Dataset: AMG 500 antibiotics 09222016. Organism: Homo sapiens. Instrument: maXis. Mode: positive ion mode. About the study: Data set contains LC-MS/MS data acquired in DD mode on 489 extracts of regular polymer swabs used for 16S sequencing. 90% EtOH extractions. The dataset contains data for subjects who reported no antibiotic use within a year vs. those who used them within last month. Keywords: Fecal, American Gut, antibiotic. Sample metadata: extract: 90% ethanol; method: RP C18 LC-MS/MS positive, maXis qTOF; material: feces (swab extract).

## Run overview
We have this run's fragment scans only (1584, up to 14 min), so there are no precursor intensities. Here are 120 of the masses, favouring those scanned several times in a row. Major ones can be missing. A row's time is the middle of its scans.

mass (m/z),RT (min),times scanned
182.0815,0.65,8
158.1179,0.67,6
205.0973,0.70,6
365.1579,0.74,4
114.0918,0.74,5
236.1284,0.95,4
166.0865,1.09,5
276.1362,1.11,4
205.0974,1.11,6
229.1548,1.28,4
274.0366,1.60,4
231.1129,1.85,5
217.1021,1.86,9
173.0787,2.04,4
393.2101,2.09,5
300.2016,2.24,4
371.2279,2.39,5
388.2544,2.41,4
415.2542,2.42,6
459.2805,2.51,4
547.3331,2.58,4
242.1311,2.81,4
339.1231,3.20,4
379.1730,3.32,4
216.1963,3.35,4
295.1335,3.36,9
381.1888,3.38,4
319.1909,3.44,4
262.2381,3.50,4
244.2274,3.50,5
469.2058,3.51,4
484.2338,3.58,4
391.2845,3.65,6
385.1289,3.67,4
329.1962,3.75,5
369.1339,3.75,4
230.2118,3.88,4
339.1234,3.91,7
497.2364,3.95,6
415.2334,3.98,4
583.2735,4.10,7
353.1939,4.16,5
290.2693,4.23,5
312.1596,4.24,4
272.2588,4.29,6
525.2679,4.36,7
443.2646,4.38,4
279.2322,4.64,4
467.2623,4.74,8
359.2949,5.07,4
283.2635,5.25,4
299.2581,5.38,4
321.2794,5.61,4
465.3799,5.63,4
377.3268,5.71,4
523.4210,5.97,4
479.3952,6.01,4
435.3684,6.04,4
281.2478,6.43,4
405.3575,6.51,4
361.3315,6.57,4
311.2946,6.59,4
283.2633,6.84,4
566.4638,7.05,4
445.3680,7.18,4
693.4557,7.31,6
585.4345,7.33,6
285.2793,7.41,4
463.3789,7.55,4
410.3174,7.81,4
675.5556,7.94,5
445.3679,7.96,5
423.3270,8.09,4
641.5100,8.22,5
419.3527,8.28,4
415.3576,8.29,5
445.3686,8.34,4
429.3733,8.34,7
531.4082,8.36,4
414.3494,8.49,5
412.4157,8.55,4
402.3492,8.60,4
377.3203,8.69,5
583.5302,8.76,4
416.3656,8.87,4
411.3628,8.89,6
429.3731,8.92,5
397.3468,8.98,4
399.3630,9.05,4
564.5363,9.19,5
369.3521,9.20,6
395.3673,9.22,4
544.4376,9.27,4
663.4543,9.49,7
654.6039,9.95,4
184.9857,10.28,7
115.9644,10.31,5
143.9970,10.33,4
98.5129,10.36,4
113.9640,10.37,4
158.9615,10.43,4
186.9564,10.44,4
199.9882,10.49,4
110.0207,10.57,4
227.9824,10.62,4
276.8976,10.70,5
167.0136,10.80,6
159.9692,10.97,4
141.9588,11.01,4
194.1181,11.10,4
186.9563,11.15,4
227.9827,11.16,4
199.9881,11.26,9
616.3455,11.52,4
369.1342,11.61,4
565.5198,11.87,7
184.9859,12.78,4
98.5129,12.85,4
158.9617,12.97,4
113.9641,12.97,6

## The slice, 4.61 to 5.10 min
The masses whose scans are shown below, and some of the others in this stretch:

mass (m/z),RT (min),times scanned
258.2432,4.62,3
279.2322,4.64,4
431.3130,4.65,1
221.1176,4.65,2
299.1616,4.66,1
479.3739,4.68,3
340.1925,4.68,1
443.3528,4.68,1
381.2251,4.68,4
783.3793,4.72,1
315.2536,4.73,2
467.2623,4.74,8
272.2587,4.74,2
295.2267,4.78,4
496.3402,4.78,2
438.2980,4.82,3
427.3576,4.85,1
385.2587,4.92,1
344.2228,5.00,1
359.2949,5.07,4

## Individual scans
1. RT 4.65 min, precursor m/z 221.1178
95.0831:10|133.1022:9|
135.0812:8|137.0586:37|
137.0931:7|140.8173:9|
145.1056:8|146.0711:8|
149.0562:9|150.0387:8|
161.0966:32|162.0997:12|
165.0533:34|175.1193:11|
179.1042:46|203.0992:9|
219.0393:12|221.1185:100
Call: Losses from the precursor: C2H4O2 to 161.0966. Ion formula probably C13H17O3+. This ion alone may not settle the call.

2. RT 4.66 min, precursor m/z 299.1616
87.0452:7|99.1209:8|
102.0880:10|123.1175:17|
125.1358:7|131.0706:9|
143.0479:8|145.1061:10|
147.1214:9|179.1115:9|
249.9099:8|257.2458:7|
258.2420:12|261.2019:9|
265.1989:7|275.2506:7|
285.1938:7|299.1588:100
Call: Small ions: 131.0706 C6H11O3+, 123.1175 C9H15+.

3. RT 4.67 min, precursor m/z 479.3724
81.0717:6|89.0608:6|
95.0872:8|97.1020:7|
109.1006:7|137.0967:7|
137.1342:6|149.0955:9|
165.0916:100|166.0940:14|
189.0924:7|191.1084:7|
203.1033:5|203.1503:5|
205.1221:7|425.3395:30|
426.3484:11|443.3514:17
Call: Losses from the precursor: 2 H2O to 443.3514. Ion formula probably C29H51O5+. A better scan would help confirm this.
Possible structures for C29H50O5 [M+H]+ (probability): Cc1c(C)c2c(c(C)c1O)CCC(C)(CCCC(C)CCCC(C)(O)CCC(O)C(C)(C)O)O2: 13% | Cc1c(C)c2c(c(C)c1O)CCC(C)(CCCC(CO)CCCC(CO)CCCC(C)CO)O2: 3% | CC1=C(C)C(=O)C(CCC(C)(O)CCCC(C)CCCC(C)(O)CCC(O)C(C)C)=C(C)C1=O: 3% | none of these: 81%

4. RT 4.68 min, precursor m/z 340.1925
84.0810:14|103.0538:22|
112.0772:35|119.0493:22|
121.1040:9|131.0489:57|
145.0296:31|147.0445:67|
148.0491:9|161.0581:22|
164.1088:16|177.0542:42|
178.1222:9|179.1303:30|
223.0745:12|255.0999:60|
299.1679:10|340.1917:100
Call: Small ions: 131.0489 C9H7O+, 84.0810 C5H10N+.

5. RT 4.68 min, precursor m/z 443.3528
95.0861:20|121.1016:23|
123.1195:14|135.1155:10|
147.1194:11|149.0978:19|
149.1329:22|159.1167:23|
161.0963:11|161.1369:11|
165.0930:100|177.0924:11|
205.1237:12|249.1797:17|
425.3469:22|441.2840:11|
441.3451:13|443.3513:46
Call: Fragments: 161.0963 C11H13O+, 159.1167 C12H15+, 149.1329 C11H17+, 121.1016 C9H13+, 95.0861 C7H11+. Ion C29H47O3+, likely [M+H]+ of C29H46O3; structure open.

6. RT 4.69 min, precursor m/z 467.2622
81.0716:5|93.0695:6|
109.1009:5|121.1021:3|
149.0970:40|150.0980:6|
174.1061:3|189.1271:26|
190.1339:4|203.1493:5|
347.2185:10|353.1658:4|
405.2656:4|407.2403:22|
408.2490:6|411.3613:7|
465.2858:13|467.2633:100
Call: Losses from the precursor: C2H4O2 to 407.2403. Fragment formulas: 407.2403 C21H36NaO6+, 189.1271 C13H17O+, 149.0970 C10H13O+. Ion formula probably C23H40NaO8+.

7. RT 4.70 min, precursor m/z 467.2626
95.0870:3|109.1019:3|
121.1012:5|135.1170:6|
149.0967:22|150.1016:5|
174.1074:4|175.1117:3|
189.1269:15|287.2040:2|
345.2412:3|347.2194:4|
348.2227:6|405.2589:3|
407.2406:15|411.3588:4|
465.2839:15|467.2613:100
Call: Ion C23H40NaO8+, likely [M+Na]+ of C23H40O8; structure open. A better scan would help confirm this.

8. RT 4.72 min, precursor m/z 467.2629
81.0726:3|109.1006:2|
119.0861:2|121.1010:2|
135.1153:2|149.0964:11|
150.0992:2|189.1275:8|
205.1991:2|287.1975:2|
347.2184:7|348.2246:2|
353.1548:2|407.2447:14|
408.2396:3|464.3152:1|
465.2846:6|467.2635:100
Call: Ion C23H40NaO8+, likely [M+Na]+ of C23H40O8; structure open. A better scan would help confirm this.

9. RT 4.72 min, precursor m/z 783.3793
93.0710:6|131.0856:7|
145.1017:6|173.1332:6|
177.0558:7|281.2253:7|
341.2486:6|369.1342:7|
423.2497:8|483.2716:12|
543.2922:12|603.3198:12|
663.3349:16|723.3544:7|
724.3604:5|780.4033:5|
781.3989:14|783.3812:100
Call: Small ions: 173.1332 C13H17+, 145.1017 C11H13+, 131.0856 C10H11+.

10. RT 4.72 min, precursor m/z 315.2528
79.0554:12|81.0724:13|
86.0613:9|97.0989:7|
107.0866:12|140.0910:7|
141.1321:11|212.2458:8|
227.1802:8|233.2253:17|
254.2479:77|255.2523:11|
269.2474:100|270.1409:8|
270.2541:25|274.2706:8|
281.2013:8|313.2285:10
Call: Losses from the precursor: CH2O2 to 269.2474. Fragment formulas: 269.2474 C17H33O2+, 227.1802 C17H23+, 107.0866 C8H11+. Ion formula probably C18H35O4+.

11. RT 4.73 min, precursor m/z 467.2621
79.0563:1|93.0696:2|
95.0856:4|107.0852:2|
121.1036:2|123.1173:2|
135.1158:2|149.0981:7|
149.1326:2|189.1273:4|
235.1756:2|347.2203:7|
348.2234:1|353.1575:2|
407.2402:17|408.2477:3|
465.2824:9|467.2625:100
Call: Losses from the precursor: C2H4O2 to 407.2402. Fragment formulas: 407.2402 C21H36NaO6+, 347.2203 C19H32NaO4+, 95.0856 C7H11+. Ion formula probably C23H40NaO8+.

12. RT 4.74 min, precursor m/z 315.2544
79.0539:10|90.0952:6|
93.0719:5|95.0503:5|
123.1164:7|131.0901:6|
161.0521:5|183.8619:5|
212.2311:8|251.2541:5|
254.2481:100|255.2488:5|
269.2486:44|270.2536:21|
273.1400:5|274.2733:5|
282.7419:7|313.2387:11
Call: Losses from the precursor: CH2O2 to 269.2486. Ion formula probably C18H35O4+. A better scan would help confirm this. Much of the strong signal is not assigned to this ion.

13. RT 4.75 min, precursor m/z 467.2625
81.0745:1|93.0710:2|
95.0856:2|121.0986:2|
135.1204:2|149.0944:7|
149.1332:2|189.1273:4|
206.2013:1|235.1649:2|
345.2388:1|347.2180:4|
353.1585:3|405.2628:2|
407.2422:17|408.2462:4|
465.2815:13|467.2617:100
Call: Losses from the precursor: C2H4O2 to 407.2422. Ion C23H40NaO8+, likely [M+Na]+ of C23H40O8; structure open. A better scan would help confirm this.

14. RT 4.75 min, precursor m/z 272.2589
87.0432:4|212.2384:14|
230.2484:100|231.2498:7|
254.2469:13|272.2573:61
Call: Losses from the precursor: C2H2O to 230.2484, C2H4O2 to 212.2384. The ion is C16H34NO2+. A better scan would help confirm this.

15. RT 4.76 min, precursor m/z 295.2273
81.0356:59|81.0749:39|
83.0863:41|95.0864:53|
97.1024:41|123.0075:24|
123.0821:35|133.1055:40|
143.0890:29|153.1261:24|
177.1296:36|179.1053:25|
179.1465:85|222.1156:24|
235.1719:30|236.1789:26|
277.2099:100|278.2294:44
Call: The ion is C18H31O3+. A better scan would help confirm this. Much of the strong signal is not assigned to this ion.

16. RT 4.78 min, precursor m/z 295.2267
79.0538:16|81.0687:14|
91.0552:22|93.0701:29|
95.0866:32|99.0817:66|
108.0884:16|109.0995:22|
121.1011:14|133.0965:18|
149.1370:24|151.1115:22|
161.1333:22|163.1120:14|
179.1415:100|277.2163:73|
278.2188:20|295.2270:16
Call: Losses from the precursor: H2O to 277.2163. The ion is C18H31O3+. A better scan would help confirm this.

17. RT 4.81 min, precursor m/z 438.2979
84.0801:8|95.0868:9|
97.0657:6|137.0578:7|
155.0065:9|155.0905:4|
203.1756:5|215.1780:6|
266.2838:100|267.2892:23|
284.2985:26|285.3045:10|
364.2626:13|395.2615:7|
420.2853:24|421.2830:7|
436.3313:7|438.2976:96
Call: A weak lead: LPE O-16:1, C21H44NO6P, [M+H]+. A better scan would help confirm this.

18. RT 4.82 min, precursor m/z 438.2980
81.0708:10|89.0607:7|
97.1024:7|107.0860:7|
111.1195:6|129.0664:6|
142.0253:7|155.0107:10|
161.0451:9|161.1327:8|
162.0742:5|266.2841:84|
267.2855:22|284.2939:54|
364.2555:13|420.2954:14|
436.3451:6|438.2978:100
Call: Peaks explained: 266.2841 C18H36N+, 161.1327 C12H17+, 155.0107 C3H8O5P+, 81.0708 C6H9+. Probably LPE O-16:1, C21H44NO6P, as [M+H]+.

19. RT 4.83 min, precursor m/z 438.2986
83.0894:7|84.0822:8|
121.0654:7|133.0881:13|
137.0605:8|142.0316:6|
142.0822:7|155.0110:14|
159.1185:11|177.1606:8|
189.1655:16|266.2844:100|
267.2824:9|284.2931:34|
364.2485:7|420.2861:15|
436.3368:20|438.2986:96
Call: Peaks explained: 266.2844 C18H36N+, 155.0110 C3H8O5P+. A weak lead: LPE O-16:1, C21H44NO6P, [M+H]+.

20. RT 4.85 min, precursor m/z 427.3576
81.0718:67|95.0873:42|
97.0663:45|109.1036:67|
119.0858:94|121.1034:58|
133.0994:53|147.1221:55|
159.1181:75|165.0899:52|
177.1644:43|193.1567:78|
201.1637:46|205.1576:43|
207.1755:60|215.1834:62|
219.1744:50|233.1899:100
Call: Peaks explained: 233.1899 C16H25O+, 219.1744 C15H23O+, 207.1755 C14H23O+, 119.0858 C9H11+. The ion is C29H47O2+. Much of the strong signal is not assigned to this ion.

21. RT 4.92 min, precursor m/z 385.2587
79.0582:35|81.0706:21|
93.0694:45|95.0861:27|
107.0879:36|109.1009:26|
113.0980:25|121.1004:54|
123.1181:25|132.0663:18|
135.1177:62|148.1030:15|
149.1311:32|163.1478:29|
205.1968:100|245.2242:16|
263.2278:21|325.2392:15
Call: The ion is C21H37O6+. A better scan would help confirm this.

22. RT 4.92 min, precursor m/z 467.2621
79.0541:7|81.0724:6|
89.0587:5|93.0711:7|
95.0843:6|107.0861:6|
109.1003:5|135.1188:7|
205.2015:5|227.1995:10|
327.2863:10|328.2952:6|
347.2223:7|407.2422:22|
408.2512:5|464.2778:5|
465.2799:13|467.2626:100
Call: Losses from the precursor: C2H4O2 to 407.2422. Ion formula probably C23H40NaO8+. A better scan would help confirm this.

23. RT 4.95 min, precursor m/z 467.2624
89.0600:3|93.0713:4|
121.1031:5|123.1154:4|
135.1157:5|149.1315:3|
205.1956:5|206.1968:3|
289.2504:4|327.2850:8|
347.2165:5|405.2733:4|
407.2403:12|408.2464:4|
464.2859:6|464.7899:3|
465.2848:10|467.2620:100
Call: Peaks explained: 407.2403 C21H36NaO6+, 289.2504 C18H34NaO+, 205.1956 C15H25+, 89.0600 C4H9O2+. Ion formula probably C23H40NaO8+.

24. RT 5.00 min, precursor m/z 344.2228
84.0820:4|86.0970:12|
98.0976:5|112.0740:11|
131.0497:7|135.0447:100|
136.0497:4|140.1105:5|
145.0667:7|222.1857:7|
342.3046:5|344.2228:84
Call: Formula candidates: C21H30NO3+, score 0.52. The first would be C21H29NO3 as [M+H]+. If C21H30NO3+: fragments: 222.1857 C14H24NO+, 135.0447 C8H7O2+, 131.0497 C9H7O+, 98.0976 C6H12N+, 86.0970 C5H12N+.

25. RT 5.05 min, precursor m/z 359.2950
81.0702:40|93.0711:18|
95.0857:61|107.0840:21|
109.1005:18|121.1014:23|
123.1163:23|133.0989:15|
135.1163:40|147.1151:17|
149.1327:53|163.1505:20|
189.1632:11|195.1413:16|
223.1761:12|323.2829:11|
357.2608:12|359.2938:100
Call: The ion is C24H39O2+. A better scan would help confirm this.

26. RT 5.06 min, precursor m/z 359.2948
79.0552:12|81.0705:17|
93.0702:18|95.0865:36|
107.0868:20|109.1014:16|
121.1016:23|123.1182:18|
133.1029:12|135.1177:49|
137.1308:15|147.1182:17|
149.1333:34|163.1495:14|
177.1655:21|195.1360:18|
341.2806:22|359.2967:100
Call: The ion is C24H39O2+. A better scan would help confirm this.

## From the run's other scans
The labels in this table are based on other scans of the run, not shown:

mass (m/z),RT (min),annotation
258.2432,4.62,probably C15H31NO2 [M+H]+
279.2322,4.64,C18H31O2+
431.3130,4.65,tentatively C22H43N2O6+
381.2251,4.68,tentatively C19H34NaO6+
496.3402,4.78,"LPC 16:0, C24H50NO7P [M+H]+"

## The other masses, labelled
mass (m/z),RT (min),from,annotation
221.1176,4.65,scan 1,tentatively C13H17O3+
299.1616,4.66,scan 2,unlabelled
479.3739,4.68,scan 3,tentatively C29H51O5+
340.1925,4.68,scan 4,unlabelled
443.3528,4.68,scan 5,probably C29H46O3 [M+H]+
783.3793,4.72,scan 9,unlabelled
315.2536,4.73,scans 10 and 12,tentatively C18H35O4+
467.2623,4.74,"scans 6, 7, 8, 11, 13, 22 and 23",probably C23H40O8 [M+Na]+
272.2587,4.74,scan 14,probably C16H34NO2+
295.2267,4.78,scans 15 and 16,probably C18H31O3+ (the spectrum may be mixed)
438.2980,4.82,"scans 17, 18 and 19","likely LPE O-16:1, C21H44NO6P [M+H]+"
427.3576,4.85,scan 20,probably C29H47O2+ (the spectrum may be mixed)
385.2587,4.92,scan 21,probably C21H37O6+
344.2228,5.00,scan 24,unlabelled
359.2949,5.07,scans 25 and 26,probably C24H39O2+